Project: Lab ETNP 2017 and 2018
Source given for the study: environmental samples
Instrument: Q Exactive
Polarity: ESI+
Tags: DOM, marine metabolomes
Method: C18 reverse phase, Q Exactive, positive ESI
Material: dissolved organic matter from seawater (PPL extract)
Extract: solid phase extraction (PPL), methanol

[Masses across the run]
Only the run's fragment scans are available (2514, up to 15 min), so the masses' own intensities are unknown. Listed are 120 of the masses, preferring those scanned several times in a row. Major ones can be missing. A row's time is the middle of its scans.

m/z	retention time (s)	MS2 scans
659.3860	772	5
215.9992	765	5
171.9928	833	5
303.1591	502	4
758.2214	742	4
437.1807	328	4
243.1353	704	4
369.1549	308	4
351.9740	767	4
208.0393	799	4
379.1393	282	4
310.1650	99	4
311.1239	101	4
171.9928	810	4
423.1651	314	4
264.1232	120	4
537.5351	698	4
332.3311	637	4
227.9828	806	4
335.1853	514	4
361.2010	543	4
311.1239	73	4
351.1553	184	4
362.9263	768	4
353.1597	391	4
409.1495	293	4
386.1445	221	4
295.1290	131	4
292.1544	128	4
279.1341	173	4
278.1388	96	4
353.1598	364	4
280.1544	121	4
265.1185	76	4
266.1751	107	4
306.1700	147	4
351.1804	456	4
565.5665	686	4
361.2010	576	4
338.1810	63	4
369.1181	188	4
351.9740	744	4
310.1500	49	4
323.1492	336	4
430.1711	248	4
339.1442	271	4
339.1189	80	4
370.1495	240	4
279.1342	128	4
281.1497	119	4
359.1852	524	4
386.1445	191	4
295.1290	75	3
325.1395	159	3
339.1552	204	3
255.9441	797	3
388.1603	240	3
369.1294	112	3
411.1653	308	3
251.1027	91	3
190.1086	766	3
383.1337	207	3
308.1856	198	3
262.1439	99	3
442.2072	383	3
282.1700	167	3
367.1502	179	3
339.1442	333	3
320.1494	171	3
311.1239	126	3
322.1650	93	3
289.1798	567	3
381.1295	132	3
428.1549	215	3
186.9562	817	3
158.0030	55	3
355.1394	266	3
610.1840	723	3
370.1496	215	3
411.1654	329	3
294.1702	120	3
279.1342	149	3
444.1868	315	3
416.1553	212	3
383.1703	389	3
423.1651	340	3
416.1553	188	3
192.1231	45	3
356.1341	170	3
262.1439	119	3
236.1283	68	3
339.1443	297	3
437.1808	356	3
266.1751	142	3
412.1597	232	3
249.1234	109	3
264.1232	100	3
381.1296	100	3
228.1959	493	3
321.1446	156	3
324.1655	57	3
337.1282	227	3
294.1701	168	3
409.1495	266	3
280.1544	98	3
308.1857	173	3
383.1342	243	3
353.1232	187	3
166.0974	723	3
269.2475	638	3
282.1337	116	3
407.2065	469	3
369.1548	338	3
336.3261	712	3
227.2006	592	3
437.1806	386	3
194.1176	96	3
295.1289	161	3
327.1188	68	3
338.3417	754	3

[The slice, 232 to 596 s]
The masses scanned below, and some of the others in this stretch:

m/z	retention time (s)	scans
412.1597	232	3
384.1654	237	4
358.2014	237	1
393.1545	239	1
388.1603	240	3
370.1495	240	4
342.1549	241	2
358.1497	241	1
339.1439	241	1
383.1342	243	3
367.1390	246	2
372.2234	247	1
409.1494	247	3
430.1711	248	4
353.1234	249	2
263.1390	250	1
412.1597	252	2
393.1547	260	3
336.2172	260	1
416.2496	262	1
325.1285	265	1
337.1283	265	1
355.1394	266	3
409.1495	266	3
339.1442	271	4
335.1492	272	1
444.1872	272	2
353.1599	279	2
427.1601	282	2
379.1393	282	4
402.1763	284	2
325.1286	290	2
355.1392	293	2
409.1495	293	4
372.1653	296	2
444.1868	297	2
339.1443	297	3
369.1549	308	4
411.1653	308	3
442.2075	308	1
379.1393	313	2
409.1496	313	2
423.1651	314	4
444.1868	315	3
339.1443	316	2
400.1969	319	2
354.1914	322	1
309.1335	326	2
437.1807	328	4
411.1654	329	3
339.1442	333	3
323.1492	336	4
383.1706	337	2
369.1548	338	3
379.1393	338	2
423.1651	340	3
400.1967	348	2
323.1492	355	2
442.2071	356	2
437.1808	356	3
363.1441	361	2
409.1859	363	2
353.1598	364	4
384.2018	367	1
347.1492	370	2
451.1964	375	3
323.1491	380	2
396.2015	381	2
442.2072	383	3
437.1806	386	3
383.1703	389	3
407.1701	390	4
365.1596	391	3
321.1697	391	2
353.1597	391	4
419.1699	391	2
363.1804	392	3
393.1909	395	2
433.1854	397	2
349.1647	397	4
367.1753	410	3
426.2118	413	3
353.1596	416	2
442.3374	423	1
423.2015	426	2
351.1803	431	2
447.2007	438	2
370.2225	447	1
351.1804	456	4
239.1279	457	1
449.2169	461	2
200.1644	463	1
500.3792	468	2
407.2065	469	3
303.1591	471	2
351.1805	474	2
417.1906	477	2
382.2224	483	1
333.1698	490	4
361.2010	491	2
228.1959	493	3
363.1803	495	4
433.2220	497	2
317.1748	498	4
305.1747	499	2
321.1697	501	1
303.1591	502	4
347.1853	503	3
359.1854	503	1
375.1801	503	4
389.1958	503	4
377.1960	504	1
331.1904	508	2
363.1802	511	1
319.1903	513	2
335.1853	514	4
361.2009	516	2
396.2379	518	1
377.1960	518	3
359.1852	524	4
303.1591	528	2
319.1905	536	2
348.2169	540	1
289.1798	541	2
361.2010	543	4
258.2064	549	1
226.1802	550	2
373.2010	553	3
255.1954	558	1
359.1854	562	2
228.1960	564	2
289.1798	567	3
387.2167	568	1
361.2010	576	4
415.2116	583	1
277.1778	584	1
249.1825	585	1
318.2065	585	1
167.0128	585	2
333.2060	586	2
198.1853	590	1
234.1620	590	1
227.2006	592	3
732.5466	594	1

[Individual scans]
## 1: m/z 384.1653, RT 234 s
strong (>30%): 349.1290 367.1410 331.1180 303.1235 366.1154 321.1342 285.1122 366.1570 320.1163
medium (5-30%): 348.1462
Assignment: The ion is C18H26NO8+. A better scan would help confirm this. Confidence 0.91.
Peak assignments: 285.1122 C17H17O4+; 303.1235 C17H19O5+; 321.1342 C17H21O6+; 331.1180 C18H19O6+; 349.1290 C18H21O7+

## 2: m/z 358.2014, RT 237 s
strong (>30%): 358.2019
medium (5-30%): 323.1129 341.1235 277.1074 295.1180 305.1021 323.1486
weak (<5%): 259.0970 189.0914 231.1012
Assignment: The ion is C21H28NO4+. A better scan would help confirm this.

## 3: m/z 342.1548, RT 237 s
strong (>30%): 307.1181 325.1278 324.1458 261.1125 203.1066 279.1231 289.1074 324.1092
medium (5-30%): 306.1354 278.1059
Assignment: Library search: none. Formula: undetermined. Neutral losses: NH3 to 325.1278, H2O + NH3 to 307.1181.

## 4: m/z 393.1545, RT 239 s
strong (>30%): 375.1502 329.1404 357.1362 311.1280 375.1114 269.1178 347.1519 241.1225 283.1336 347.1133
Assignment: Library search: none. Formula: undetermined. Neutral losses: C2H6O to 347.1133.

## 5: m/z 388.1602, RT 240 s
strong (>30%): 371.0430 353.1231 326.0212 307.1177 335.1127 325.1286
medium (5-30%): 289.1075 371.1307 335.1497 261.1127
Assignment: Ion C17H26NO9+, likely [M+NH4]+ of C17H22O9; structure open. Confidence 0.96.
Peak assignments: 261.1127 C15H17O4+; 289.1075 C16H17O5+; 307.1177 C16H19O6+; 325.1286 C16H21O7+; 335.1127 C17H19O7+; 353.1231 C17H21O8+

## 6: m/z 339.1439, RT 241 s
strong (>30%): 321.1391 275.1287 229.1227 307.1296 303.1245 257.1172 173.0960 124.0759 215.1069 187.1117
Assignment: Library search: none. Formula: undetermined. Neutral losses: CH2O2 + H2O to 275.1287. Fragments with one fitting formula: 124.0759 C7H10NO+.

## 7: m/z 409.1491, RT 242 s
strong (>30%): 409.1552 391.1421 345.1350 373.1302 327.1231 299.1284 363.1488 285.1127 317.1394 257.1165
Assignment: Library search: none. Formula: undetermined.

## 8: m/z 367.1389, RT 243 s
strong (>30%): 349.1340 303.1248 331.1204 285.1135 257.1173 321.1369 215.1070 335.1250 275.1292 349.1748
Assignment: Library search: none. Formula: undetermined.

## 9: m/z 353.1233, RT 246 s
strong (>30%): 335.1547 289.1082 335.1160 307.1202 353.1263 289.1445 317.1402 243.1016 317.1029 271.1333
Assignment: Ion C17H21O8+, likely [M+H]+ of C17H20O8; structure open. Confidence 0.89.
Peak assignments: 243.1016 C15H15O3+; 317.1029 C17H17O6+; 353.1263 C17H21O8+ precursor

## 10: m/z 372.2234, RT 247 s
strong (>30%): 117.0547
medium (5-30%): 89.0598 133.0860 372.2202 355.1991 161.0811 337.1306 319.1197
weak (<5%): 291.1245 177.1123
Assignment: Tentatively COC(=O)COCCOCCOCCOCCOCCOCCO or a related isomer (C15H30O9, [M+NH4]+). Confidence 0.52. Likely class: Carboxylic acids and derivatives.
Structure candidates for C15H30O9 [M+NH4]+, most likely first: COC(=O)COCCOCCOCCOCCOCCOCCO, p=0.17; O=C(O)CCOCCOCCOCCOCCOCCOCCO, p=0.04; something else, p=0.79
Peak assignments: 89.0598 C4H9O2+; 117.0547 C5H9O3+; 133.0860 C6H13O3+; 161.0811 C7H13O4+; 177.1123 C8H17O4+; 372.2202 C15H34NO9+ precursor

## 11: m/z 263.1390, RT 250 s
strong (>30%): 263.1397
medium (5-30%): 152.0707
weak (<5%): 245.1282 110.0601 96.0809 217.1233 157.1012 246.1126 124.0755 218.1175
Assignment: The ion is C14H19N2O3+. A better scan would help confirm this. Confidence 0.94.
Peak assignments: 96.0809 C6H10N+; 110.0601 C6H8NO+; 124.0755 C7H10NO+; 152.0707 C8H10NO2+; 157.1012 C12H13+; 218.1175 C13H16NO2+; 245.1282 C14H17N2O2+; 246.1126 C14H16NO3+; 263.1397 C14H19N2O3+ precursor

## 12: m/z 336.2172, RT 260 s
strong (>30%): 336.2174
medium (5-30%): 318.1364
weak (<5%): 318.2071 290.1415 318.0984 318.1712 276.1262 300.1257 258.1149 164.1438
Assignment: The ion is C19H30NO4+. A better scan would help confirm this.

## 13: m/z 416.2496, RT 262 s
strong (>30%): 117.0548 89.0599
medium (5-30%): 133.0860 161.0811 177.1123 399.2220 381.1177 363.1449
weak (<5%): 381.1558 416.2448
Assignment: Tentatively COC(=O)COCCOCCOCCOCCOCCOCCOCCO or a related isomer (C17H34O10, [M+NH4]+). Confidence 0.52.
Structure candidates for C17H34O10 [M+NH4]+, most likely first: COC(=O)COCCOCCOCCOCCOCCOCCOCCO, p=0.38; something else, p=0.62
Peak assignments: 89.0599 C4H9O2+; 117.0548 C5H9O3+; 133.0860 C6H13O3+; 161.0811 C7H13O4+; 177.1123 C8H17O4+; 399.2220 C17H35O10+; 416.2448 C17H38NO10+ precursor

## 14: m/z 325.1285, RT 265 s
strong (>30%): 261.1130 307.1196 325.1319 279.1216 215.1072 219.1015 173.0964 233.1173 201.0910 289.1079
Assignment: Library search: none. Formula: undetermined. Neutral losses: 2 H2O to 289.1079, CH2O2 + H2O to 261.1130.

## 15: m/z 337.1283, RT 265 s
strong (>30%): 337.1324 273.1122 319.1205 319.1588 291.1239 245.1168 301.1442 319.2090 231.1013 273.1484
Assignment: Best ion formula, uncertain: C17H21O7+. Confidence 0.67.
Peak assignments: 231.1013 C14H15O3+; 245.1168 C15H17O3+; 273.1122 C16H17O4+

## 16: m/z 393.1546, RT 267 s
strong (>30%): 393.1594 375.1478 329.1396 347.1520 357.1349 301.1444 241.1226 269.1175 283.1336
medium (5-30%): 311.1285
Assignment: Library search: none. Formula: undetermined. Neutral losses: CH2O2 + H2O to 329.1396.

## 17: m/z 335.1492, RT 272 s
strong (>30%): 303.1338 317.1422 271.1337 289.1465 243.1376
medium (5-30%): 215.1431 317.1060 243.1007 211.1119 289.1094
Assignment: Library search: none. Formula: undetermined. Neutral losses: CH2O2 + H2O to 271.1337.

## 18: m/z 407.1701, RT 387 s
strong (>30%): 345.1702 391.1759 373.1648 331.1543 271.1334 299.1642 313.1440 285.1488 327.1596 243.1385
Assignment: Best ion formula, uncertain: C21H27O8+. Confidence 0.72.
Peak assignments: 243.1385 C16H19O2+; 271.1334 C17H19O3+; 285.1488 C18H21O3+; 299.1642 C19H23O3+; 313.1440 C19H21O4+; 327.1596 C20H23O4+; 331.1543 C19H23O5+; 345.1702 C20H25O5+

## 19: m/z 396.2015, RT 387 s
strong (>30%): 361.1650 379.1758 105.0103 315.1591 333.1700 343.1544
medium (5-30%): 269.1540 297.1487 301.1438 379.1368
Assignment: Ion C20H30NO7+, likely [M+NH4]+ of C20H26O7; structure open. Confidence 0.96.
Peak assignments: 269.1540 C18H21O2+; 297.1487 C19H21O3+; 301.1438 C18H21O4+; 315.1591 C19H23O4+; 333.1700 C19H25O5+; 343.1544 C20H23O5+; 361.1650 C20H25O6+; 379.1758 C20H27O7+

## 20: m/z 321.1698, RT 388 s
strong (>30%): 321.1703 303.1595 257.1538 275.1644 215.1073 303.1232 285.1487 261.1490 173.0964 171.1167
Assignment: Ion C18H25O5+, likely [M+H]+ of C18H24O5; structure open. Confidence 0.89.
Peak assignments: 171.1167 C13H15+; 173.0964 C12H13O+; 215.1073 C14H15O2+; 257.1538 C17H21O2+; 261.1490 C16H21O3+; 275.1644 C17H23O3+; 285.1487 C18H21O3+; 303.1595 C18H23O4+; 321.1703 C18H25O5+ precursor

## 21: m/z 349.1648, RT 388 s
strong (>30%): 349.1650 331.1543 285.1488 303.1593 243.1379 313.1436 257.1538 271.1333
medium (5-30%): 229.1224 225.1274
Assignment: The ion is C19H25O6+. Confidence 1.00.
Peak assignments: 225.1274 C16H17O+; 229.1224 C15H17O2+; 243.1379 C16H19O2+; 257.1538 C17H21O2+; 271.1333 C17H19O3+; 285.1488 C18H21O3+; 303.1593 C18H23O4+; 313.1436 C19H21O4+; 331.1543 C19H23O5+; 349.1650 C19H25O6+ precursor

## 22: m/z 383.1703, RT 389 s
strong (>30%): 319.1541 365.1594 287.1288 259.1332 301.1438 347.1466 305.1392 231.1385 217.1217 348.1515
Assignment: Ion C19H27O8+, likely [M+H]+ of C19H26O8; structure open. Confidence 0.98.
Peak assignments: 217.1217 C14H17O2+; 231.1385 C15H19O2+; 259.1332 C16H19O3+; 287.1288 C17H19O4+; 301.1438 C18H21O4+; 305.1392 C17H21O5+; 319.1541 C18H23O5+; 365.1594 C19H25O7+

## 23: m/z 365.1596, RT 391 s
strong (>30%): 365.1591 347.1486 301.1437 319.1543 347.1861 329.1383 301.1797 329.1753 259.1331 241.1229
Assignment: The ion is C19H25O7+. Confidence 1.00.
Peak assignments: 241.1229 C16H17O2+; 259.1331 C16H19O3+; 301.1437 C18H21O4+; 319.1543 C18H23O5+; 329.1383 C19H21O5+; 347.1486 C19H23O6+; 365.1591 C19H25O7+ precursor

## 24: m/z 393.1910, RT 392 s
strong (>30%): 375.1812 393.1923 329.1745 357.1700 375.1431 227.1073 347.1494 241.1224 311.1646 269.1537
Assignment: Ion C21H29O7+, likely [M+H]+ of C21H28O7; structure open. Confidence 0.90.
Peak assignments: 227.1073 C15H15O2+; 241.1224 C16H17O2+; 269.1537 C18H21O2+; 311.1646 C20H23O3+; 329.1745 C20H25O4+; 347.1494 C19H23O6+; 357.1700 C21H25O5+; 375.1812 C21H27O6+; 393.1923 C21H29O7+ precursor

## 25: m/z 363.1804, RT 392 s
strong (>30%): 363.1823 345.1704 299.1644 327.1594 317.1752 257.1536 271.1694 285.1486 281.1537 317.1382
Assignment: The ion is C20H27O6+. Confidence 1.00.
Peak assignments: 257.1536 C17H21O2+; 271.1694 C18H23O2+; 281.1537 C19H21O2+; 285.1486 C18H21O3+; 299.1644 C19H23O3+; 317.1382 C18H21O5+; 317.1752 C19H25O4+; 327.1594 C20H23O4+; 345.1704 C20H25O5+; 363.1823 C20H27O6+ precursor

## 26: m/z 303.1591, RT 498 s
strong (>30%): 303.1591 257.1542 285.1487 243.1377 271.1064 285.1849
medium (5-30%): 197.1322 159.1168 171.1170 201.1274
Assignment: The ion is C18H23O4+. Confidence 1.00.
Peak assignments: 159.1168 C12H15+; 171.1170 C13H15+; 197.1322 C15H17+; 201.1274 C14H17O+; 243.1377 C16H19O2+; 257.1542 C17H21O2+; 285.1487 C18H21O3+; 303.1591 C18H23O4+ precursor

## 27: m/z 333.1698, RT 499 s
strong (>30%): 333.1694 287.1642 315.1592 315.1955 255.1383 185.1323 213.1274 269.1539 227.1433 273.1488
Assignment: The ion is C19H25O5+. Confidence 1.00.
Peak assignments: 185.1323 C14H17+; 213.1274 C15H17O+; 227.1433 C16H19O+; 255.1383 C17H19O2+; 269.1539 C18H21O2+; 273.1488 C17H21O3+; 287.1642 C18H23O3+; 315.1592 C19H23O4+; 333.1694 C19H25O5+ precursor

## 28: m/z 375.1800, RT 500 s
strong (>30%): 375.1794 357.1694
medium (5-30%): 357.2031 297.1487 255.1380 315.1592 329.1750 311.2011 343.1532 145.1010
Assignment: The ion is C21H27O6+. Confidence 1.00.
Peak assignments: 145.1010 C11H13+; 255.1380 C17H19O2+; 297.1487 C19H21O3+; 315.1592 C19H23O4+; 329.1750 C20H25O4+; 343.1532 C20H23O5+; 357.1694 C21H25O5+; 375.1794 C21H27O6+ precursor

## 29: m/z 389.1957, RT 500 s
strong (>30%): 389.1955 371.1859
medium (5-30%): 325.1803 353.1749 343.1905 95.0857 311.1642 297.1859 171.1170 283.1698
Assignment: The ion is C22H29O6+. Confidence 1.00.
Peak assignments: 95.0857 C7H11+; 171.1170 C13H15+; 283.1698 C19H23O2+; 297.1859 C20H25O2+; 311.1642 C20H23O3+; 325.1803 C21H25O3+; 343.1905 C21H27O4+; 353.1749 C22H25O4+; 371.1859 C22H27O5+; 389.1955 C22H29O6+ precursor

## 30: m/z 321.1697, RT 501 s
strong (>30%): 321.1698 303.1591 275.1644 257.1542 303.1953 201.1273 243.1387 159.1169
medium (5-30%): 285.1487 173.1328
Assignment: Ion C18H25O5+, likely [M+H]+ of C18H24O5; structure open. Confidence 0.89.
Peak assignments: 159.1169 C12H15+; 173.1328 C13H17+; 201.1273 C14H17O+; 243.1387 C16H19O2+; 257.1542 C17H21O2+; 275.1644 C17H23O3+; 285.1487 C18H21O3+; 303.1591 C18H23O4+; 321.1698 C18H25O5+ precursor

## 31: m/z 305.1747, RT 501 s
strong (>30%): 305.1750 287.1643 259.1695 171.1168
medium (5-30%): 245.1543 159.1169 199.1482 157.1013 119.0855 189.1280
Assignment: The ion is C18H25O4+. Confidence 1.00.
Peak assignments: 119.0855 C9H11+; 157.1013 C12H13+; 159.1169 C12H15+; 171.1168 C13H15+; 189.1280 C13H17O+; 199.1482 C15H19+; 245.1543 C16H21O2+; 259.1695 C17H23O2+; 287.1643 C18H23O3+; 305.1750 C18H25O4+ precursor

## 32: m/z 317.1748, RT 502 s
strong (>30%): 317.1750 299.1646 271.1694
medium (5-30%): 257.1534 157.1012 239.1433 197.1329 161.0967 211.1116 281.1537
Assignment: The ion is C19H25O4+. Confidence 1.00.
Peak assignments: 157.1012 C12H13+; 161.0967 C11H13O+; 197.1329 C15H17+; 211.1116 C15H15O+; 239.1433 C17H19O+; 257.1534 C17H21O2+; 271.1694 C18H23O2+; 281.1537 C19H21O2+; 299.1646 C19H23O3+; 317.1750 C19H25O4+ precursor

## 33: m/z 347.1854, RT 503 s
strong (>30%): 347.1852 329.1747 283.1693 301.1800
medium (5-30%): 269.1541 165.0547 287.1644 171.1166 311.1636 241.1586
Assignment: The ion is C20H27O5+. Confidence 1.00.
Peak assignments: 165.0547 C9H9O3+; 171.1166 C13H15+; 241.1586 C17H21O+; 269.1541 C18H21O2+; 283.1693 C19H23O2+; 287.1644 C18H23O3+; 301.1800 C19H25O3+; 311.1636 C20H23O3+; 329.1747 C20H25O4+; 347.1852 C20H27O5+ precursor

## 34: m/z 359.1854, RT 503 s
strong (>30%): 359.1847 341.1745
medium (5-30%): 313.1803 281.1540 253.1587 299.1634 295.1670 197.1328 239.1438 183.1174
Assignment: The ion is C21H27O5+. Confidence 1.00.
Peak assignments: 183.1174 C14H15+; 197.1328 C15H17+; 239.1438 C17H19O+; 253.1587 C18H21O+; 281.1540 C19H21O2+; 299.1634 C19H23O3+; 313.1803 C20H25O3+; 341.1745 C21H25O4+; 359.1847 C21H27O5+ precursor

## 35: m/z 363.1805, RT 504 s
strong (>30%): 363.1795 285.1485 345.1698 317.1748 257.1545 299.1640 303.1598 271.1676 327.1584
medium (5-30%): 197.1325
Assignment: Ion C20H27O6+, likely [M+H]+ of C20H26O6; structure open. Confidence 0.86.
Peak assignments: 197.1325 C15H17+; 257.1545 C17H21O2+; 285.1485 C18H21O3+; 299.1640 C19H23O3+; 303.1598 C18H23O4+; 317.1748 C19H25O4+; 327.1584 C20H23O4+; 345.1698 C20H25O5+; 363.1795 C20H27O6+ precursor

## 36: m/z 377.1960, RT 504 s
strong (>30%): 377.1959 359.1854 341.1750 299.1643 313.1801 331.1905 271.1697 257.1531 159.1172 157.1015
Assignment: Ion C21H29O6+, likely [M+H]+ of C21H28O6; structure open. Confidence 0.92. Likely class: Prenol lipids.
Peak assignments: 157.1015 C12H13+; 159.1172 C12H15+; 257.1531 C17H21O2+; 271.1697 C18H23O2+; 299.1643 C19H23O3+; 313.1801 C20H25O3+; 331.1905 C20H27O4+; 341.1750 C21H25O4+; 359.1854 C21H27O5+; 377.1959 C21H29O6+ precursor

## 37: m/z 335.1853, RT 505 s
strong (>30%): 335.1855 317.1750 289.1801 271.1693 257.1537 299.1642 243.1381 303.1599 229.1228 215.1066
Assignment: The ion is C19H27O5+. Confidence 1.00.
Peak assignments: 215.1066 C14H15O2+; 229.1228 C15H17O2+; 243.1381 C16H19O2+; 257.1537 C17H21O2+; 271.1693 C18H23O2+; 289.1801 C18H25O3+; 299.1642 C19H23O3+; 303.1599 C18H23O4+; 317.1750 C19H25O4+; 335.1855 C19H27O5+ precursor

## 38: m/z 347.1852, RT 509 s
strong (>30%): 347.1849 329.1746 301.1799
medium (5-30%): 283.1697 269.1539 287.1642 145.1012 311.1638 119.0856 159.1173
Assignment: The ion is C20H27O5+. Confidence 0.99.
Peak assignments: 119.0856 C9H11+; 145.1012 C11H13+; 159.1173 C12H15+; 269.1539 C18H21O2+; 283.1697 C19H23O2+; 287.1642 C18H23O3+; 301.1799 C19H25O3+; 311.1638 C20H23O3+; 329.1746 C20H25O4+; 347.1849 C20H27O5+ precursor

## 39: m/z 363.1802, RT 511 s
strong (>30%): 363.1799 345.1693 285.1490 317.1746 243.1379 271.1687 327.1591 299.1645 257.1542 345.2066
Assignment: Ion C20H27O6+, likely [M+H]+ of C20H26O6; structure open. Confidence 0.92.
Peak assignments: 243.1379 C16H19O2+; 257.1542 C17H21O2+; 271.1687 C18H23O2+; 285.1490 C18H21O3+; 299.1645 C19H23O3+; 317.1746 C19H25O4+; 327.1591 C20H23O4+; 345.1693 C20H25O5+; 363.1799 C20H27O6+ precursor

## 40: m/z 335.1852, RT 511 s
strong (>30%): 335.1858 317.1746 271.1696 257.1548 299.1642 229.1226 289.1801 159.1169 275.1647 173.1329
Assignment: The ion is C19H27O5+. Confidence 1.00.
Peak assignments: 159.1169 C12H15+; 173.1329 C13H17+; 229.1226 C15H17O2+; 271.1696 C18H23O2+; 275.1647 C17H23O3+; 289.1801 C18H25O3+; 299.1642 C19H23O3+; 317.1746 C19H25O4+; 335.1858 C19H27O5+ precursor

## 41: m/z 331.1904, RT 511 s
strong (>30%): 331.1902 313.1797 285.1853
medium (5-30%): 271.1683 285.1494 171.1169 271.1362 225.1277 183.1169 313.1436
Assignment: The ion is C20H27O4+. Confidence 1.00.
Peak assignments: 171.1169 C13H15+; 183.1169 C14H15+; 225.1277 C16H17O+; 285.1494 C18H21O3+; 285.1853 C19H25O2+; 313.1797 C20H25O3+; 331.1902 C20H27O4+ precursor

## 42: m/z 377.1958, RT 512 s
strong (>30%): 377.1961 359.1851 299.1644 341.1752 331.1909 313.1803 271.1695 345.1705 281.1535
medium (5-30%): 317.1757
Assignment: Ion C21H29O6+, likely [M+H]+ of C21H28O6; structure open. Confidence 0.88.
Peak assignments: 271.1695 C18H23O2+; 281.1535 C19H21O2+; 299.1644 C19H23O3+; 313.1803 C20H25O3+; 317.1757 C19H25O4+; 331.1909 C20H27O4+; 341.1752 C21H25O4+; 345.1705 C20H25O5+; 359.1851 C21H27O5+; 377.1961 C21H29O6+ precursor

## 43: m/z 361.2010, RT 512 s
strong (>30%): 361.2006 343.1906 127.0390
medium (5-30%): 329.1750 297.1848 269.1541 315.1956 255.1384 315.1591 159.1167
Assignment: The ion is C21H29O5+. Confidence 1.00.
Peak assignments: 127.0390 C6H7O3+; 159.1167 C12H15+; 255.1384 C17H19O2+; 269.1541 C18H21O2+; 297.1848 C20H25O2+; 315.1591 C19H23O4+; 315.1956 C20H27O3+; 329.1750 C20H25O4+; 343.1906 C21H27O4+; 361.2006 C21H29O5+ precursor

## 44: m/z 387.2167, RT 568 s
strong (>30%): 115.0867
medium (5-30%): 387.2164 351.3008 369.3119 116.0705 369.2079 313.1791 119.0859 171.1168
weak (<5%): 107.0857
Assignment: The ion is C23H31O5+. A better scan would help confirm this. Some main peaks are unassigned, so the spectrum may be mixed.

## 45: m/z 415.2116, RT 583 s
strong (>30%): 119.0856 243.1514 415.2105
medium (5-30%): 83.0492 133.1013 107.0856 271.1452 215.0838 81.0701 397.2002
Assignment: [M+H]+ of C24H30O6, probably Eplerenone, COC(=O)C1CC2=CC(=O)CCC2(C)C23OC2CC2(C)C(CCC24CCC(=O)O4)C13. Confidence 0.78.
Structure candidates for C24H30O6 [M+H]+, most likely first: Eplerenone, COC(=O)C1CC2=CC(=O)CCC2(C)C23OC2CC2(C)C(CCC24CCC(=O)O4)C13, p=0.78; CC(=O)C1CC(=O)C2(C)C1(C)CC(=O)C13OC21C(=O)CC1C(C)(C)C(=O)CCC13C, p=0.04; CC1=C2CC(=O)OC(C)(C)C2=CCC2(C)C3=C(COC3=O)C(C)(C(=O)C(C)O)CC12, p=0.04; something else, p=0.14
Peak assignments: 81.0701 C6H9+; 83.0492 C5H7O+; 107.0856 C8H11+; 119.0856 C9H11+; 133.1013 C10H13+; 397.2002 C24H29O5+; 415.2105 C24H31O6+ precursor

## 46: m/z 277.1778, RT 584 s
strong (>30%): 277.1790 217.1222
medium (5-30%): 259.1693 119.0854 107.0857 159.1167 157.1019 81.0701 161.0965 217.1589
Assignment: Ion C15H26NaO3+, likely [M+Na]+ of C15H26O3; structure open. A better scan would help confirm this. Confidence 0.84.
Peak assignments: 81.0701 C6H9+; 107.0857 C8H11+; 119.0854 C9H11+; 157.1019 C12H13+; 159.1167 C12H15+; 217.1589 C15H21O+; 277.1790 C15H26NaO3+ precursor

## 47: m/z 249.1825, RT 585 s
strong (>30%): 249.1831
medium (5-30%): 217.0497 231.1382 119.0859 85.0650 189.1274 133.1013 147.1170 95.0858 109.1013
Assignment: Best ion formula, uncertain: C14H26NaO2+. A better scan would help confirm this.

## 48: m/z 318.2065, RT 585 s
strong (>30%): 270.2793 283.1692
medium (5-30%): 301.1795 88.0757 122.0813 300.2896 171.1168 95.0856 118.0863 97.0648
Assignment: The ion is C19H28NO3+. Confidence 1.00.
Peak assignments: 95.0856 C7H11+; 97.0648 C6H9O+; 171.1168 C13H15+; 283.1692 C19H23O2+; 301.1795 C19H25O3+

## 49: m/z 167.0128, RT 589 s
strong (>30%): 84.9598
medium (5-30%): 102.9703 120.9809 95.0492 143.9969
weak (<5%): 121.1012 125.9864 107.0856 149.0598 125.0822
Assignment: Likely inorganic or metal-containing ion. Confidence 0.80.

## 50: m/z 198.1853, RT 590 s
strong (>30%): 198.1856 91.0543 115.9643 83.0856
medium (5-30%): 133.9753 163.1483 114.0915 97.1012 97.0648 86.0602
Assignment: Best ion formula, uncertain: C12H24NO+. Possibly formed in the source. Confidence 0.81.
Peak assignments: 83.0856 C6H11+; 86.0602 C4H8NO+; 91.0543 C7H7+; 97.0648 C6H9O+; 97.1012 C7H13+; 114.0915 C6H12NO+; 163.1483 C12H19+; 198.1856 C12H24NO+ precursor

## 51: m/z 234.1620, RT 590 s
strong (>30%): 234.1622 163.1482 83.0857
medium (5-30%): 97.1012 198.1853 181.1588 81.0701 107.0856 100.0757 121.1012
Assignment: Best ion formula, uncertain: C12H25ClNO+. Confidence 0.79.
Peak assignments: 81.0701 C6H9+; 83.0857 C6H11+; 97.1012 C7H13+; 100.0757 C5H10NO+; 107.0856 C8H11+; 121.1012 C9H13+; 198.1853 C12H24NO+; 234.1622 C12H25ClNO+ precursor

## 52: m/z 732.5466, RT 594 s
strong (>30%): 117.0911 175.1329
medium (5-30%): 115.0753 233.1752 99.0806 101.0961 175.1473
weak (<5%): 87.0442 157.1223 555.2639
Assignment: [M+NH4]+ of C36H74O13, probably PPG (12), CC(O)COC(C)COC(C)COC(C)COC(C)COC(C)COC(C)COC(C)COC(C)COC(C)COC(C)COC(C)CO. Confidence 0.87.
Structure candidates for C36H74O13 [M+NH4]+, most likely first: PPG (12), CC(O)COC(C)COC(C)COC(C)COC(C)COC(C)COC(C)COC(C)COC(C)COC(C)COC(C)COC(C)CO, p=0.87; something else, p=0.13
Peak assignments: 87.0442 C4H7O2+; 99.0806 C6H11O+; 101.0961 C6H13O+; 115.0753 C6H11O2+; 117.0911 C6H13O2+; 157.1223 C9H17O2+; 175.1329 C9H19O3+; 175.1473 C13H19+; 233.1752 C12H25O4+

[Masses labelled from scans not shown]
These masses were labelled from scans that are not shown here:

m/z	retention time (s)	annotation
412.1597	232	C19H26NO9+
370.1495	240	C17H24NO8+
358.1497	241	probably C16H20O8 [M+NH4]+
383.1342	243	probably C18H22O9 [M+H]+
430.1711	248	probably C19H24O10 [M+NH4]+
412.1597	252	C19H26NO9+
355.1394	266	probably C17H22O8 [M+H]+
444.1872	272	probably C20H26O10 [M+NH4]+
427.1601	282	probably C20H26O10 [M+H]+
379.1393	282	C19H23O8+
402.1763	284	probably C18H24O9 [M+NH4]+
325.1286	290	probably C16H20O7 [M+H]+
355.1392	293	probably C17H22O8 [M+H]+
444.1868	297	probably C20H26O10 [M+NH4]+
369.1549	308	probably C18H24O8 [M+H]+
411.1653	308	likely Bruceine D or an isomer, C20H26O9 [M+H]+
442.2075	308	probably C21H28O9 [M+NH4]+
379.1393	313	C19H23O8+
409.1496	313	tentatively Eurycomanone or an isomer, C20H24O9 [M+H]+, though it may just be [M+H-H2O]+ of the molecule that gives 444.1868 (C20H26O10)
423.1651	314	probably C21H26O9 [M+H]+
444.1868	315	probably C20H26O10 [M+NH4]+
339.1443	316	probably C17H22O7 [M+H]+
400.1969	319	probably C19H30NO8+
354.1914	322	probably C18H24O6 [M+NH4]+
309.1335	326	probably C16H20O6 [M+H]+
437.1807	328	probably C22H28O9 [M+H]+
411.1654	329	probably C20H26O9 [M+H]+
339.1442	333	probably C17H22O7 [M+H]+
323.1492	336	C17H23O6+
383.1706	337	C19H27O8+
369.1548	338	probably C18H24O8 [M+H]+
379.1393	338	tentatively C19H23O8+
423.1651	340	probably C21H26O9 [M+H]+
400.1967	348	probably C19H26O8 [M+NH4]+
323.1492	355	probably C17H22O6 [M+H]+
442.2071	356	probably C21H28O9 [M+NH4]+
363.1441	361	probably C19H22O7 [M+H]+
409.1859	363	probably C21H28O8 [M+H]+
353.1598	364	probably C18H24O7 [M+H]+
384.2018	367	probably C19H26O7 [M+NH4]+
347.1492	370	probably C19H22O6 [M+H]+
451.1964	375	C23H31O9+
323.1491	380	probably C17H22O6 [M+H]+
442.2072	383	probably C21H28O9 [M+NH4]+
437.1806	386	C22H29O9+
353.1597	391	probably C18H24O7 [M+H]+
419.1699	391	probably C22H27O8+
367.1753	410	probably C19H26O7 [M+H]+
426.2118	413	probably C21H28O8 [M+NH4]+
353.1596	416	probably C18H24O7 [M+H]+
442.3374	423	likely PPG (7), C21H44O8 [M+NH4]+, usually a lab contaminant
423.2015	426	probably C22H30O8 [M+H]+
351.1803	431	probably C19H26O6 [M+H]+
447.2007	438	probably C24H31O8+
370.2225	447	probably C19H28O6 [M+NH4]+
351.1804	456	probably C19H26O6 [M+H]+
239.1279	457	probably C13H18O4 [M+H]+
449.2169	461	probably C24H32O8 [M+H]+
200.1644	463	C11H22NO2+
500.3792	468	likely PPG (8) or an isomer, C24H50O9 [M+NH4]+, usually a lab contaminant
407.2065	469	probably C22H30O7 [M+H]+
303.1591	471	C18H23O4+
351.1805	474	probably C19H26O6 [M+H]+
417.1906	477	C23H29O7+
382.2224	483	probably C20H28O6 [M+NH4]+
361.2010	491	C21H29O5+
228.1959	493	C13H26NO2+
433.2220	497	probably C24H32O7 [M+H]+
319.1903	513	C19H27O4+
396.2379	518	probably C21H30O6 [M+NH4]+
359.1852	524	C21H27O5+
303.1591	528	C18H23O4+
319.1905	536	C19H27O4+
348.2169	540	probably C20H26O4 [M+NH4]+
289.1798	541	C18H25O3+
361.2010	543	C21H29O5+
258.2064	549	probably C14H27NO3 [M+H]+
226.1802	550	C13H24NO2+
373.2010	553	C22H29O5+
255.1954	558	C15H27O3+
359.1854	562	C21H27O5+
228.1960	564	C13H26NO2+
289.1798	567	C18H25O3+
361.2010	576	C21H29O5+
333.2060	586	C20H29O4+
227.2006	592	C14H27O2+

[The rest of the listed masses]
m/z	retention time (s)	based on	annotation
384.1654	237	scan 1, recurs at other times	probably C18H26NO8+ (perhaps background, or a peak's tail)
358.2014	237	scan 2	probably C21H28NO4+
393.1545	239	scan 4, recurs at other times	unknown (perhaps background, or a peak's tail)
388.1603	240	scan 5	probably C17H22O9 [M+NH4]+
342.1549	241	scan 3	unknown
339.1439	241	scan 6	unknown
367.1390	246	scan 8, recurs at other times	unknown (perhaps background, or a peak's tail)
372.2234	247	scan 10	tentatively COC(=O)COCCOCCOCCOCCOCCOCCO or an isomer, C15H30O9 [M+NH4]+, usually a lab contaminant
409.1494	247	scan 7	unknown
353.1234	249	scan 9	probably C17H20O8 [M+H]+
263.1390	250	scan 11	probably C14H19N2O3+
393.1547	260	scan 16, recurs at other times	unknown (perhaps background, or a peak's tail)
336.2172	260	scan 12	probably C19H30NO4+
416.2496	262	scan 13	tentatively COC(=O)COCCOCCOCCOCCOCCOCCOCCO or an isomer, C17H34O10 [M+NH4]+, usually a lab contaminant
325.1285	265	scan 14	unknown
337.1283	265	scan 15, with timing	probably [M+H-H2O]+ of the molecule that gives 355.1394 (C17H22O8)
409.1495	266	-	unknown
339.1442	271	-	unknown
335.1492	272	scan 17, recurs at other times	unknown (perhaps background, or a peak's tail)
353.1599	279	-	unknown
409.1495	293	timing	probably [M+H-H2O]+ of the molecule that gives 444.1868 (C20H26O10)
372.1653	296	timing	probably [M+NH4]+ of the molecule that gives 355.1392 (C17H22O8)
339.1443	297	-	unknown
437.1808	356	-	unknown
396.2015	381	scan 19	probably C20H26O7 [M+NH4]+
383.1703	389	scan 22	probably C19H26O8 [M+H]+
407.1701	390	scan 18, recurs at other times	tentatively C21H27O8+ (perhaps background, or a peak's tail)
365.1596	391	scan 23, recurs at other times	C19H25O7+ (perhaps background, or a peak's tail)
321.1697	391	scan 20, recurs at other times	probably C18H24O5 [M+H]+ (perhaps background, or a peak's tail)
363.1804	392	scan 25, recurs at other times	C20H27O6+ (perhaps background, or a peak's tail)
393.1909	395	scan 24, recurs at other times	probably C21H28O7 [M+H]+ (perhaps background, or a peak's tail)
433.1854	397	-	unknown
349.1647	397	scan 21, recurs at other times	C19H25O6+ (perhaps background, or a peak's tail)
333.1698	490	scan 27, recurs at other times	C19H25O5+ (perhaps background, or a peak's tail)
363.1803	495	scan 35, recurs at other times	probably C20H26O6 [M+H]+ (perhaps background, or a peak's tail)
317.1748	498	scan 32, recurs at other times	C19H25O4+ (perhaps background, or a peak's tail)
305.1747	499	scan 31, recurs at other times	C18H25O4+ (perhaps background, or a peak's tail)
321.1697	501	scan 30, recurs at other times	probably C18H24O5 [M+H]+ (perhaps background, or a peak's tail)
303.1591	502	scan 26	C18H23O4+
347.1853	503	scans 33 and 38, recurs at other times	C20H27O5+ (perhaps background, or a peak's tail)
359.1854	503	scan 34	C21H27O5+
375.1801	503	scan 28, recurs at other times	C21H27O6+ (perhaps background, or a peak's tail)
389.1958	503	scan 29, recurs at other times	C22H29O6+ (perhaps background, or a peak's tail)
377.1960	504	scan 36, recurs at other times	probably C21H28O6 [M+H]+ (perhaps background, or a peak's tail)
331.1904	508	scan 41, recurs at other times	C20H27O4+ (perhaps background, or a peak's tail)
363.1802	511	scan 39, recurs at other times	probably C20H26O6 [M+H]+ (perhaps background, or a peak's tail)
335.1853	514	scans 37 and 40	C19H27O5+
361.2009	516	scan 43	C21H29O5+
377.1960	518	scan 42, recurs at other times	probably C21H28O6 [M+H]+ (perhaps background, or a peak's tail)
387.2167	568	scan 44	probably C23H31O5+ (the spectrum may be mixed)
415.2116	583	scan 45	likely Eplerenone, C24H30O6 [M+H]+
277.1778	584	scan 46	probably C15H26O3 [M+Na]+
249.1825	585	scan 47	tentatively C14H26NaO2+
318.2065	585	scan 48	C19H28NO3+
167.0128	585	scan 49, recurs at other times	probably an inorganic or metal-containing ion (perhaps background, or a peak's tail)
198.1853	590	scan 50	tentatively C12H24NO+
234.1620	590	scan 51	tentatively C12H25ClNO+
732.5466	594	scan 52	likely PPG (12), C36H74O13 [M+NH4]+, usually a lab contaminant

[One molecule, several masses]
- At 266 s, 2 masses probably come from one molecule, C17H22O8: 355.1394 [M+H]+ and 337.1283 [M+H-H2O]+.
- At 293 s, 2 masses probably come from one molecule, C17H22O8: 355.1392 [M+H]+ and 372.1653 [M+NH4]+.
- At 297 s, 2 masses probably come from one molecule, C20H26O10: 444.1868 [M+NH4]+ and 409.1495 [M+H-H2O]+.